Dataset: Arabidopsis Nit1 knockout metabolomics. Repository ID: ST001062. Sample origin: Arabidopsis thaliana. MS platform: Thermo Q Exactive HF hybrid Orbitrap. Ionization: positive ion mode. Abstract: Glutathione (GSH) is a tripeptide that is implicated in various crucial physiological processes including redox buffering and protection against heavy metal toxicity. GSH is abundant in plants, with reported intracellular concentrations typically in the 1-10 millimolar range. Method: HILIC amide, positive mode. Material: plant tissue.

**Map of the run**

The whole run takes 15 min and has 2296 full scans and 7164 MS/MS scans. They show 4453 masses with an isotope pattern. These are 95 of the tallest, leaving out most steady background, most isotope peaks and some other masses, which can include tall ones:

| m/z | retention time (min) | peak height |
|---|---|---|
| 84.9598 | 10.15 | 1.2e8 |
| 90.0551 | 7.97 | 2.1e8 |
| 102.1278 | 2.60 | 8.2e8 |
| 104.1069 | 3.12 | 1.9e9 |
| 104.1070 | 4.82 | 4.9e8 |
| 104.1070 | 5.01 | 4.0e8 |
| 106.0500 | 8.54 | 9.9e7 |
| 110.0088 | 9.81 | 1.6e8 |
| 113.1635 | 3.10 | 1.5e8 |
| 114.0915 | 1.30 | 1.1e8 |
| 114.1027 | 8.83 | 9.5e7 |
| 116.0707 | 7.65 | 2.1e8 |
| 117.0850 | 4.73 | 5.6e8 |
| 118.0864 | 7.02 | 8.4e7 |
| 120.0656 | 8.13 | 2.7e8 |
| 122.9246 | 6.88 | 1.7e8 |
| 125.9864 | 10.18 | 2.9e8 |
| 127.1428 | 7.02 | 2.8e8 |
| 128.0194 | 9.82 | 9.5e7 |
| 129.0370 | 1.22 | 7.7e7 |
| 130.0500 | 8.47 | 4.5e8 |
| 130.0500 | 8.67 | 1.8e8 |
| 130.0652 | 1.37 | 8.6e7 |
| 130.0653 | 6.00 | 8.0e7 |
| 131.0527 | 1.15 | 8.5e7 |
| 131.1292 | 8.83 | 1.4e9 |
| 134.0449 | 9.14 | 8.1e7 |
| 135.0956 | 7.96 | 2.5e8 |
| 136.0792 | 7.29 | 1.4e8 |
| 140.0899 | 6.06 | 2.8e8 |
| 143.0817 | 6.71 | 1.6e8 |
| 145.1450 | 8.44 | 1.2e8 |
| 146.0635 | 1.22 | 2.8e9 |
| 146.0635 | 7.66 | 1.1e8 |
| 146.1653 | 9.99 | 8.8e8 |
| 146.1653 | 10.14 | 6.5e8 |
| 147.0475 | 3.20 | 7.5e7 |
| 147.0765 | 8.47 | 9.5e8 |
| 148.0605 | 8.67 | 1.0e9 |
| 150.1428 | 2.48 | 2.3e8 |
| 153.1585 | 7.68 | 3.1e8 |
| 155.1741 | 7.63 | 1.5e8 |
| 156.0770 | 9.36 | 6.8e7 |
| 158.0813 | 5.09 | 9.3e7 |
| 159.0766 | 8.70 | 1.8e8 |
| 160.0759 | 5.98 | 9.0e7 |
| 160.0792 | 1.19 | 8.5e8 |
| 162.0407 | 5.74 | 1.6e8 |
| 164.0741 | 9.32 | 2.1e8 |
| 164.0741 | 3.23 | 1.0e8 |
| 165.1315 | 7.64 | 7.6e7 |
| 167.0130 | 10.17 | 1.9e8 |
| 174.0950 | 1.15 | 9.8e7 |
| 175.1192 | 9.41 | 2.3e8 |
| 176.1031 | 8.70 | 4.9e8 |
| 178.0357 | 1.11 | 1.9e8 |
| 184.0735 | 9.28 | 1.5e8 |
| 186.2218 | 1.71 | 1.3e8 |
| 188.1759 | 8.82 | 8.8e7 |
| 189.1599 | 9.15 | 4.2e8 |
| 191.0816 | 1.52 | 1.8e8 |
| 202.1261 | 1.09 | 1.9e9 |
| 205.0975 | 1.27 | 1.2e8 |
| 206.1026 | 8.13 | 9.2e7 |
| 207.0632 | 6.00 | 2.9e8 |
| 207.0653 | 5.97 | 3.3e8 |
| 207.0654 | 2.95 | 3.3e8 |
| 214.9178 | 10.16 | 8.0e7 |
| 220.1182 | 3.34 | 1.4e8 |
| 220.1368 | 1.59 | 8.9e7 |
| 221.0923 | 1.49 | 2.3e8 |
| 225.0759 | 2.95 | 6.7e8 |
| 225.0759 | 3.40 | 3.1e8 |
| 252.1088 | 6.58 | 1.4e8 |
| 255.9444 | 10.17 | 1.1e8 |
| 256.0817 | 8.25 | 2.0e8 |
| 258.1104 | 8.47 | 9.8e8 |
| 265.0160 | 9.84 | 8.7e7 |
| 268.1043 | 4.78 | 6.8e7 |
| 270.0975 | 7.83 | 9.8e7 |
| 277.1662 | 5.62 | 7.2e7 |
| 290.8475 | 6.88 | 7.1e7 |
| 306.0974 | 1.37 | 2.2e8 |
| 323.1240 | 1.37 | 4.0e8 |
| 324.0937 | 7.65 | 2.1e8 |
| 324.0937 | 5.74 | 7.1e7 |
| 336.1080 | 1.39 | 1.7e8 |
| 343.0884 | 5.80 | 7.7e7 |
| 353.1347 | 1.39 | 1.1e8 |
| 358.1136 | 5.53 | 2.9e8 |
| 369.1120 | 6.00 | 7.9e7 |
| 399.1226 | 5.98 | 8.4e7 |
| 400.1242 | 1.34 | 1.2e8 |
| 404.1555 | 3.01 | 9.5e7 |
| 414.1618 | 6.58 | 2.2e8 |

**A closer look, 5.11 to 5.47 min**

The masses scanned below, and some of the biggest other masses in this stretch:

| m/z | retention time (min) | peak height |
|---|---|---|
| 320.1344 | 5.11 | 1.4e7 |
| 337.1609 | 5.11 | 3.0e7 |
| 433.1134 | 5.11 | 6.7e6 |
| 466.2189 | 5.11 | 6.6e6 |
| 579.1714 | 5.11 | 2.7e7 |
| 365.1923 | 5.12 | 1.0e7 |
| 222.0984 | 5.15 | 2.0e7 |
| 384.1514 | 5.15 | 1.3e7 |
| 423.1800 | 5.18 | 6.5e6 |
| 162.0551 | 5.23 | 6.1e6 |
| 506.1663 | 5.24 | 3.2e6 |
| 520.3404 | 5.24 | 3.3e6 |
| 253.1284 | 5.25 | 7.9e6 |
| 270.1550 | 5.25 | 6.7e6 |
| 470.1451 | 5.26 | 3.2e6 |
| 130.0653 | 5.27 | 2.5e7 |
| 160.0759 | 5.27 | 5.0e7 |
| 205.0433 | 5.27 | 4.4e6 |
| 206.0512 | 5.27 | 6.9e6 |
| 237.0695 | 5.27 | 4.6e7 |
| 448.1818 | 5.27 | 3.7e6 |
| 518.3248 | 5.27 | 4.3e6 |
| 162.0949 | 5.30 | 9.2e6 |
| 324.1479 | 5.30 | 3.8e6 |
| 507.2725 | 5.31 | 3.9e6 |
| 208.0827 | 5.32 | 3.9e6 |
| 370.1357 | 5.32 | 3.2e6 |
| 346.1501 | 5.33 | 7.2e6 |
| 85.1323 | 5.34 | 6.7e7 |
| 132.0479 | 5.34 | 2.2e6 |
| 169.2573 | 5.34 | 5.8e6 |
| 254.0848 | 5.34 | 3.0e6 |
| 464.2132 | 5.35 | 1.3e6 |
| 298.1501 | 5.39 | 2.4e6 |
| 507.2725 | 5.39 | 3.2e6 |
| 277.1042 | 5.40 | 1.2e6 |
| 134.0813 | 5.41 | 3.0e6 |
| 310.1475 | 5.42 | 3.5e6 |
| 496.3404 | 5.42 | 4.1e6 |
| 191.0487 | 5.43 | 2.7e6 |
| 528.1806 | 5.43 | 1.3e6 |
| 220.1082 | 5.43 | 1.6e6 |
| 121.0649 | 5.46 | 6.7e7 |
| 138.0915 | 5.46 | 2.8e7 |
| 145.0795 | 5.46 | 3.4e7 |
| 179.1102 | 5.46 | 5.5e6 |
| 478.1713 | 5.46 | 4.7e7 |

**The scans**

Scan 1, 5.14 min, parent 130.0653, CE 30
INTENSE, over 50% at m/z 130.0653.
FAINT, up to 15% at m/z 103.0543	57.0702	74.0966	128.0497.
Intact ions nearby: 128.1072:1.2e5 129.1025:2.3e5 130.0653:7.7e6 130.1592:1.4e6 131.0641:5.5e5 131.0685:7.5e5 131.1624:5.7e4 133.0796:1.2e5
The ion is C9H8N+. Estimated probability 0.97.
Peaks:
  130.0653 C9H8N+ precursor
  103.0543 C8H7+ loss of HCN

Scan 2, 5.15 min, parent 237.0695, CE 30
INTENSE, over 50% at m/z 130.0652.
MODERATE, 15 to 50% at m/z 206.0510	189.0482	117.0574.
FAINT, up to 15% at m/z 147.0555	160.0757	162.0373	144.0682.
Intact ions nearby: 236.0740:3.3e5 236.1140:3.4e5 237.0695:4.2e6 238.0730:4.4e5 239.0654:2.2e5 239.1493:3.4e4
The ion is C11H13N2O2S+. Estimated probability 0.99.
Peaks:
  206.0510 C10H10N2OS+•
  189.0482 C10H9N2S+ loss of CH4O2
  162.0373 C9H8NS+ loss of C2H5NO2
  160.0757 C10H10NO+ loss of CH3NOS
  147.0555 C8H7N2O+ loss of C3H6OS
  130.0652 C9H8N+
  117.0574 C8H7N+•

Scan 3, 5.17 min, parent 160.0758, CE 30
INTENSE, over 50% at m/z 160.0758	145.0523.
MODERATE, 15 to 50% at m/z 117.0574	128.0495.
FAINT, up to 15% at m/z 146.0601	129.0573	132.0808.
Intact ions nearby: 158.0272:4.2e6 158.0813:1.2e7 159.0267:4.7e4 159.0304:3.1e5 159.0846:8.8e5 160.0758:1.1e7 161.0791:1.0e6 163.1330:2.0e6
Elutes with scan 2, whose fragments include this mass, so it may be a piece formed before the scan. Without that clue: The ion is C10H10NO+. May be an in-source fragment. Estimated probability 0.99.
Peaks:
  146.0601 C9H8NO+ loss of CH2
  145.0523 C9H7NO+•
  132.0808 C9H10N+ loss of CO
  129.0573 C9H7N+•
  128.0495 C9H6N+ loss of CH4O
  117.0574 C8H7N+•

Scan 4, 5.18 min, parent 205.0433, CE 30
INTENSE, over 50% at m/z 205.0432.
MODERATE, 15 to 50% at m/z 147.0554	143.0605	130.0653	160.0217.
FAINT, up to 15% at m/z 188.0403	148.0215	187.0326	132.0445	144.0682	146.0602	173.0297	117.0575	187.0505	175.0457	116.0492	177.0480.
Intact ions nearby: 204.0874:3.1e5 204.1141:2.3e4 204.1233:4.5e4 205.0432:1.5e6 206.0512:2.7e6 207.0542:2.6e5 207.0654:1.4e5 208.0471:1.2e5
The ion is C10H9N2OS+. Estimated probability 0.95.
Peaks:
  205.0432 C10H9N2OS+ precursor
  188.0403 C10H8N2S+•
  187.0326 C10H7N2S+ loss of H2O
  177.0480 C9H9N2S+ loss of CO
  160.0217 C9H6NS+ loss of CH3NO
  148.0215 C8H6NS+ loss of C2H3NO
  147.0554 C8H7N2O+ loss of C2H2S
  146.0602 C9H8NO+ loss of CHNS
  144.0682 C9H8N2+•
  143.0605 C9H7N2+ loss of CH2OS
  132.0445 C8H6NO+ loss of C2H3NS
  130.0653 C9H8N+ loss of CHNOS
  116.0492 C8H6N+ loss of C2H3NOS

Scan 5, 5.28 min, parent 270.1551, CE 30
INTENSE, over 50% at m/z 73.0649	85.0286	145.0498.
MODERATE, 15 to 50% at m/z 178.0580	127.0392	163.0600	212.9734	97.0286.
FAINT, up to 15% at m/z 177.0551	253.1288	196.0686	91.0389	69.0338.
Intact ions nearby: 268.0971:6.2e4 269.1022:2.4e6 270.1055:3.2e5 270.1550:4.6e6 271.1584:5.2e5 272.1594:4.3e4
C10H24NO7+; most likely C10H20O7 as [M+NH4]+. No structure assigned. Estimated probability 0.97.
Peaks:
  253.1288 C10H21O7+ loss of NH3
  145.0498 C6H9O4+
  127.0392 C6H7O3+
  97.0286 C5H5O2+
  91.0389 C3H7O3+
  85.0286 C4H5O2+
  73.0649 C4H9O+
  69.0338 C4H5O+
Possible structures for C10H20O7 [M+NH4]+ (probability):
  2,3-Butanediol glucoside, CC(O)C(C)OC1OC(CO)C(O)C(O)C1O (0.08)
  2-(3-hydroxybutoxy)-6-(hydroxymethyl)oxane-3,4,5-triol, CC(O)CCOC1OC(CO)C(O)C(O)C1O (0.05)
  something else (0.87)

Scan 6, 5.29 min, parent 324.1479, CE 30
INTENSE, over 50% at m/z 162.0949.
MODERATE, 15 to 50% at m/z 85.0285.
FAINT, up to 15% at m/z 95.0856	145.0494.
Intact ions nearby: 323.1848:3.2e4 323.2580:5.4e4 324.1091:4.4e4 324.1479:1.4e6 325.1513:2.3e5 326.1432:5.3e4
C13H26NO6S+; most likely C13H25NO6S as [M+H]+. No structure assigned. Estimated probability 0.99.
Peaks:
  162.0949 C7H16NOS+
  145.0494 C6H9O4+
  95.0856 C7H11+
  85.0285 C4H5O2+
Possible structures for C13H25NO6S [M+H]+ (probability):
  CCCCCCC(=NO)SC1OC(CO)C(O)C(O)C1O (in silico) (0.09)
  CC(C)CCCC(=NO)SC1OC(CO)C(O)C(O)C1O (in silico) (0.03)
  something else (0.88)

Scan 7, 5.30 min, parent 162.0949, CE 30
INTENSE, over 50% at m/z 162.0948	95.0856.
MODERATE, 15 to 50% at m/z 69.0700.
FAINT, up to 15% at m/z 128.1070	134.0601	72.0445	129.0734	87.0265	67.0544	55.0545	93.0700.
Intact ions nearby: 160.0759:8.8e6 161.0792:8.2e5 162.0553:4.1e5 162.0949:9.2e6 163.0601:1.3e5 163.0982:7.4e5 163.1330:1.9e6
The ion is C7H16NOS+. Estimated probability 0.97.
Peaks:
  162.0948 C7H16NOS+ precursor
  128.1070 C7H14NO+ loss of H2S
  95.0856 C7H11+
  93.0700 C7H9+
  87.0265 C4H7S+ loss of C3H9NO
  72.0445 C3H6NO+ loss of C4H10S
  69.0700 C5H9+ loss of C2H7NOS
  67.0544 C5H7+
  55.0545 C4H7+

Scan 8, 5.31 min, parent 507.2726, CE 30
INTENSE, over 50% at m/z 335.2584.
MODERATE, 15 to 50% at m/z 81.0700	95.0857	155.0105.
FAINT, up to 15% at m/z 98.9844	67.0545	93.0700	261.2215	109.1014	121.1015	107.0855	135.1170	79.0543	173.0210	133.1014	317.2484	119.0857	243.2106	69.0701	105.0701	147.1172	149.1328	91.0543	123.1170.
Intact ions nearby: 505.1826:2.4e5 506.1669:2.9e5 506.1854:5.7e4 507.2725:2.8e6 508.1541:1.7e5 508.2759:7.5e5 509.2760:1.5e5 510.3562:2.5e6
Lipid LPG 18:3 (C24H43O9P, [M+H]+); chains and positions are not fixed. Estimated probability 0.90.
Peaks:
  335.2584 C21H35O3+
  317.2484 C21H33O2+
  261.2215 C18H29O+
  243.2106 C18H27+
  173.0210 C3H10O6P+
  155.0105 C3H8O5P+
  149.1328 C11H17+
  147.1172 C11H15+
  135.1170 C10H15+
  133.1014 C10H13+
  123.1170 C9H15+
  121.1015 C9H13+
  119.0857 C9H11+
  109.1014 C8H13+
  107.0855 C8H11+
  105.0701 C8H9+
  98.9844 H4O4P+
  95.0857 C7H11+
  93.0700 C7H9+
  91.0543 C7H7+
  81.0700 C6H9+
  79.0543 C6H7+
  69.0701 C5H9+
  67.0545 C5H7+

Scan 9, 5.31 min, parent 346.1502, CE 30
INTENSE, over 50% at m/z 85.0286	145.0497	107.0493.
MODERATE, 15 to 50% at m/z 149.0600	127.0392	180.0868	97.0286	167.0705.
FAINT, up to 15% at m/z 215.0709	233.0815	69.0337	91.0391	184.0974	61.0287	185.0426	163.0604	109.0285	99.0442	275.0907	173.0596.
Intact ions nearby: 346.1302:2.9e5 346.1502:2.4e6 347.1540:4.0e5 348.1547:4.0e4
The ion is C15H24NO8+. Estimated probability 1.00. Likely class: Organooxygen compounds.
Peaks:
  275.0907 C15H15O5+
  233.0815 C13H13O4+
  215.0709 C13H11O3+
  184.0974 C9H14NO3+
  180.0868 C6H14NO5+
  173.0596 C11H9O2+
  167.0705 C9H11O3+
  163.0604 C6H11O5+
  149.0600 C9H9O2+
  145.0497 C6H9O4+
  127.0392 C6H7O3+
  109.0285 C6H5O2+
  107.0493 C7H7O+
  99.0442 C5H7O2+
  97.0286 C5H5O2+
  91.0391 C3H7O3+
  85.0286 C4H5O2+
  69.0337 C4H5O+
  61.0287 C2H5O2+

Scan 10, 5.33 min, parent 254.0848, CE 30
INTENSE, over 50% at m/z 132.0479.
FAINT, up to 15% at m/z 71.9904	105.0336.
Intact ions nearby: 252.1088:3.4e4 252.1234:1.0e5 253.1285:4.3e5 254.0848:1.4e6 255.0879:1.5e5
C12H16NO3S+; most likely C12H15NO3S as [M+H]+. No structure assigned. Estimated probability 0.87. Likely class: Benzene and substituted derivatives.
Peaks:
  132.0479 C5H10NOS+
  105.0336 C7H5O+
  71.9904 C2H2NS+

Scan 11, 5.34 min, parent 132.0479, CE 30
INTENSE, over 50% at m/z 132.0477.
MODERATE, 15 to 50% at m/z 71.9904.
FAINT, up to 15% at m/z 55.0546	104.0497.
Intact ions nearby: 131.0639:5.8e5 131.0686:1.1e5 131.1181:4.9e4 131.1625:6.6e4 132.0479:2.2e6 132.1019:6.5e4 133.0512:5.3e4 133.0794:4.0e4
Appears at about the same time as scan 10, which has this ion among its fragments, so it may be a piece broken off in the ion source. Going by this scan only: The ion is C5H10NOS+. Estimated probability 1.00.
Peaks:
  132.0477 C5H10NOS+ precursor
  71.9904 C2H2NS+ loss of C3H8O
  55.0546 C4H7+ loss of CH3NOS

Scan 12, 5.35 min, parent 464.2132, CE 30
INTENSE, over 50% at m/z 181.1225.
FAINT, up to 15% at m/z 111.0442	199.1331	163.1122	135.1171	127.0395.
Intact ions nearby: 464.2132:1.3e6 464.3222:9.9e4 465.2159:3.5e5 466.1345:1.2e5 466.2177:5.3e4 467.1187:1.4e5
C20H34NO11+; most likely C20H30O11 as [M+NH4]+. No structure assigned. Estimated probability 0.99.
Peaks:
  199.1331 C11H19O3+
  181.1225 C11H17O2+
  163.1122 C11H15O+
  135.1171 C10H15+
  127.0395 C6H7O3+
  111.0442 C6H7O2+

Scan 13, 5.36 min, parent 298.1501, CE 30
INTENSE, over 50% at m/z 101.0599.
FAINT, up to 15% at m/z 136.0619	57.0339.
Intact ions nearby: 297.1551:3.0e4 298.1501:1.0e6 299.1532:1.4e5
C11H24NO8+; most likely C11H20O8 as [M+NH4]+. No structure assigned. Estimated probability 0.99.
Peaks:
  101.0599 C5H9O2+
  57.0339 C3H5O+

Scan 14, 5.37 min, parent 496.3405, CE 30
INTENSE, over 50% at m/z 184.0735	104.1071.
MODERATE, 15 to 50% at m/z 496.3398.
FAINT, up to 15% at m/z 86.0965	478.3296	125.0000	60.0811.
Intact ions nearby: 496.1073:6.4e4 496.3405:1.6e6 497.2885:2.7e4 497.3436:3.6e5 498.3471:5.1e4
Level 3: LPC 16:0 | C24H50NO7P | [M+H]+. The spectrum gives chain length, not branching or attachment site.
Peaks:
  496.3398 C24H51NO7P+ precursor
  478.3296 C24H49NO6P+ loss of H2O
  184.0735 C5H15NO4P+
  125.0000 C2H6O4P+
  104.1071 C5H14NO+
  86.0965 C5H12N+
  60.0811 C3H10N+

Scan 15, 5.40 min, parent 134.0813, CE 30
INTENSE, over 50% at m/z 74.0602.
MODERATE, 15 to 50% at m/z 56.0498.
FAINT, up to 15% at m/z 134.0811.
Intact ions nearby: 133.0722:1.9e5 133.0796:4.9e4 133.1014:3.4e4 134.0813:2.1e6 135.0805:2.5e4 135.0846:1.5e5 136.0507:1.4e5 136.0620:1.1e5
The ion is C5H12NO3+. Estimated probability 1.00. Likely class: Carboxylic acids and derivatives.
Peaks:
  134.0811 C5H12NO3+ precursor
  74.0602 C3H8NO+ loss of C2H4O2
  56.0498 C3H6N+ loss of C2H6O3

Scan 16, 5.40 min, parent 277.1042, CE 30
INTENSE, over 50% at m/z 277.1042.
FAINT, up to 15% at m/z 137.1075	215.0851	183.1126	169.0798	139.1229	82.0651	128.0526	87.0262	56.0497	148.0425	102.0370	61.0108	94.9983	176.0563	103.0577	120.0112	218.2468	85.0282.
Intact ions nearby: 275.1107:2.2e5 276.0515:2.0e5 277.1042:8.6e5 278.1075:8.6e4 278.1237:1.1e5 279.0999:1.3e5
Formula C11H20N2O2S2 ([M+H]+), rings plus double bonds: 3. No structure assigned.
Peaks:
  277.1042 C11H21N2O2S2+ precursor
  215.0851 C9H15N2O2S+ loss of C2H6S
  183.1126 C9H15N2O2+ loss of C2H6S2
  176.0563 C7H14NS2+
  169.0798 C8H13N2S+
  148.0425 C5H10NO2S+
  139.1229 C8H15N2+
  137.1075 C8H13N2+
  128.0526 C6H10NS+
  120.0112 C3H6NO2S+
  103.0577 C5H11S+
  102.0370 C4H8NS+
  94.9983 C2H7S2+
  87.0262 C4H7S+
  85.0282 C4H5O2+
  82.0651 C5H8N+
  61.0108 C2H5S+
  56.0497 C3H6N+

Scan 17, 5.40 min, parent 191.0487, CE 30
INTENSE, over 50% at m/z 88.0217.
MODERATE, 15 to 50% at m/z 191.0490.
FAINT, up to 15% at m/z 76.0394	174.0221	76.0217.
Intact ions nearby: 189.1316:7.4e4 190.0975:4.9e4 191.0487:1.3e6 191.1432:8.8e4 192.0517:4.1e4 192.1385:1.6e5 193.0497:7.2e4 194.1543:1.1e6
C6H11N2O3S+; most likely C6H10N2O3S as [M+H]+. No structure assigned. Estimated probability 1.00.
Peaks:
  191.0490 C6H11N2O3S+ precursor
  174.0221 C6H8NO3S+ loss of NH3
  88.0217 C3H6NS+
  76.0394 C2H6NO2+
  76.0217 C2H6NS+
Possible structures for C6H10N2O3S [M+H]+ (probability):
  2-[[(4R)-1,3-thiazolidine-4-carbonyl]amino]acetic acid, O=C(O)CNC(=O)C1CSCN1 (in silico) (0.19)
  something else (0.81)

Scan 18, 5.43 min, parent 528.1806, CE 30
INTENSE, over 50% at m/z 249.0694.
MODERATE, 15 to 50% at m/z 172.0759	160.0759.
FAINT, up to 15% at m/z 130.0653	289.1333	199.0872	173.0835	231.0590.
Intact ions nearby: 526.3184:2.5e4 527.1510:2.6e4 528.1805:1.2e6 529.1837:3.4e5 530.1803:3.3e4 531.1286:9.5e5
C26H30N3O7S+; most likely C26H29N3O7S as [M+H]+. No structure assigned. Estimated probability 0.96.
Peaks:
  289.1333 C19H17N2O+
  231.0590 C12H11N2OS+
  199.0872 C12H11N2O+
  172.0759 C11H10NO+
  160.0759 C10H10NO+
  130.0653 C9H8N+

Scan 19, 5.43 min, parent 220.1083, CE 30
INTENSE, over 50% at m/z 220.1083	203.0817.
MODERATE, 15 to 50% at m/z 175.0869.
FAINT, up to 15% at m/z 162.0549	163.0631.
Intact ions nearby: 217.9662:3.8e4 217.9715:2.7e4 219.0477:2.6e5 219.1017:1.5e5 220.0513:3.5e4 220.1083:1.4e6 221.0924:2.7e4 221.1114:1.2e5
The ion is C11H14N3O2+. Estimated probability 0.98.
Peaks:
  220.1083 C11H14N3O2+ precursor
  203.0817 C11H11N2O2+ loss of NH3
  175.0869 C10H11N2O+ loss of CH3NO
  162.0549 C9H8NO2+ loss of C2H6N2

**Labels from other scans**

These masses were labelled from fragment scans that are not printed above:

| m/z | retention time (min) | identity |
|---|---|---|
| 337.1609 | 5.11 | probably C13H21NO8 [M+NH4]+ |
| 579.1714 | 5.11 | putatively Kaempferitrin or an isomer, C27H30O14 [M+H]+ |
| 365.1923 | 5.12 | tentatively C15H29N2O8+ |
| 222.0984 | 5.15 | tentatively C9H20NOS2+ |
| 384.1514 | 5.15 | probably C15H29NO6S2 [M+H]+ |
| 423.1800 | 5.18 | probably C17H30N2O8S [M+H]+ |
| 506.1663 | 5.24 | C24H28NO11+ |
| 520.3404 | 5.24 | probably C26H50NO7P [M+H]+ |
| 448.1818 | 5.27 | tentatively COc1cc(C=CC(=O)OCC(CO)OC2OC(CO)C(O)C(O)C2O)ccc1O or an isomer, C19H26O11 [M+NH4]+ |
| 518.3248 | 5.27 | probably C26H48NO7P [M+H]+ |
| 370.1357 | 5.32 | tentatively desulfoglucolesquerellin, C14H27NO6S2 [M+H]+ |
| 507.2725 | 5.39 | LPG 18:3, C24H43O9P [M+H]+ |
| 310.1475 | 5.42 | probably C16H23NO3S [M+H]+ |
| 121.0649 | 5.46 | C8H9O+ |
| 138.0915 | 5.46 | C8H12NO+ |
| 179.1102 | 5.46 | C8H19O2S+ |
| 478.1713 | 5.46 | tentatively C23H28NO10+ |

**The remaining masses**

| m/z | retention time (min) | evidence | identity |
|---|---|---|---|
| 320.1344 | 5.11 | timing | probably [M+H]+ of the molecule that gives 337.1609 (C13H21NO8) |
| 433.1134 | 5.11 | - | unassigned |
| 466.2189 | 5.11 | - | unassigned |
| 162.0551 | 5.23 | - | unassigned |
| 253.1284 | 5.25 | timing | probably [M+H]+ of the molecule that gives 270.1550 (C10H20O7) |
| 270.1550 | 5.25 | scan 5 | probably C10H20O7 [M+NH4]+ |
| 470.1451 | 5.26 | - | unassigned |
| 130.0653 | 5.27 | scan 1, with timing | C9H8N+, probably an in-source fragment of the molecule that gives 237.0695 (C11H13N2O2S+) |
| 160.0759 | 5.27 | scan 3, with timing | C10H10NO+, probably an in-source fragment of the molecule that gives 237.0695 (C11H13N2O2S+) |
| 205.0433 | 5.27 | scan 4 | C10H9N2OS+ |
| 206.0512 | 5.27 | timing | probably an in-source fragment of the molecule that gives 237.0695 (C11H13N2O2S+) |
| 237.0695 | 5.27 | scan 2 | C11H13N2O2S+ |
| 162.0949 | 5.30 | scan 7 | C7H16NOS+ |
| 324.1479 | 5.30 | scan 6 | probably C13H25NO6S [M+H]+ |
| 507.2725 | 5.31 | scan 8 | LPG 18:3, C24H43O9P [M+H]+ |
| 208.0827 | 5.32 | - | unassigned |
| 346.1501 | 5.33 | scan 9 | C15H24NO8+ |
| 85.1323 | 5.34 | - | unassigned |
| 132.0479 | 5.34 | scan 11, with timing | C5H10NOS+, probably an in-source fragment of the molecule that gives 254.0848 (C12H15NO3S) |
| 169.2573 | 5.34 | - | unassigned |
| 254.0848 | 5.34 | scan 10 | probably C12H15NO3S [M+H]+ |
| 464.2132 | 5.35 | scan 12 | probably C20H30O11 [M+NH4]+ |
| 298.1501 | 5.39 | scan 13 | probably C11H20O8 [M+NH4]+ |
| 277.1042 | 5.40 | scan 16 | probably C11H20N2O2S2 [M+H]+ |
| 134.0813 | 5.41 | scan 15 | C5H12NO3+ |
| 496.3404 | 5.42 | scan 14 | LPC 16:0, C24H50NO7P [M+H]+ |
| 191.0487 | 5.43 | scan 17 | probably C6H10N2O3S [M+H]+ |
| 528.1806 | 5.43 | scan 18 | probably C26H29N3O7S [M+H]+ |
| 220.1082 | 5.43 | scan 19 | C11H14N3O2+ |
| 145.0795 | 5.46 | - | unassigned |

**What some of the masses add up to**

- At 5.11 min, 2 masses probably come from one molecule, C13H21NO8: 337.1609 [M+NH4]+ and 320.1344 [M+H]+.
- At 5.25 min, 2 masses probably come from one molecule, C10H20O7: 270.1550 [M+NH4]+ and 253.1284 [M+H]+.
- At 5.34 min, 2 masses probably come from one molecule, C12H15NO3S: 254.0848 [M+H]+ and 132.0479 fragment.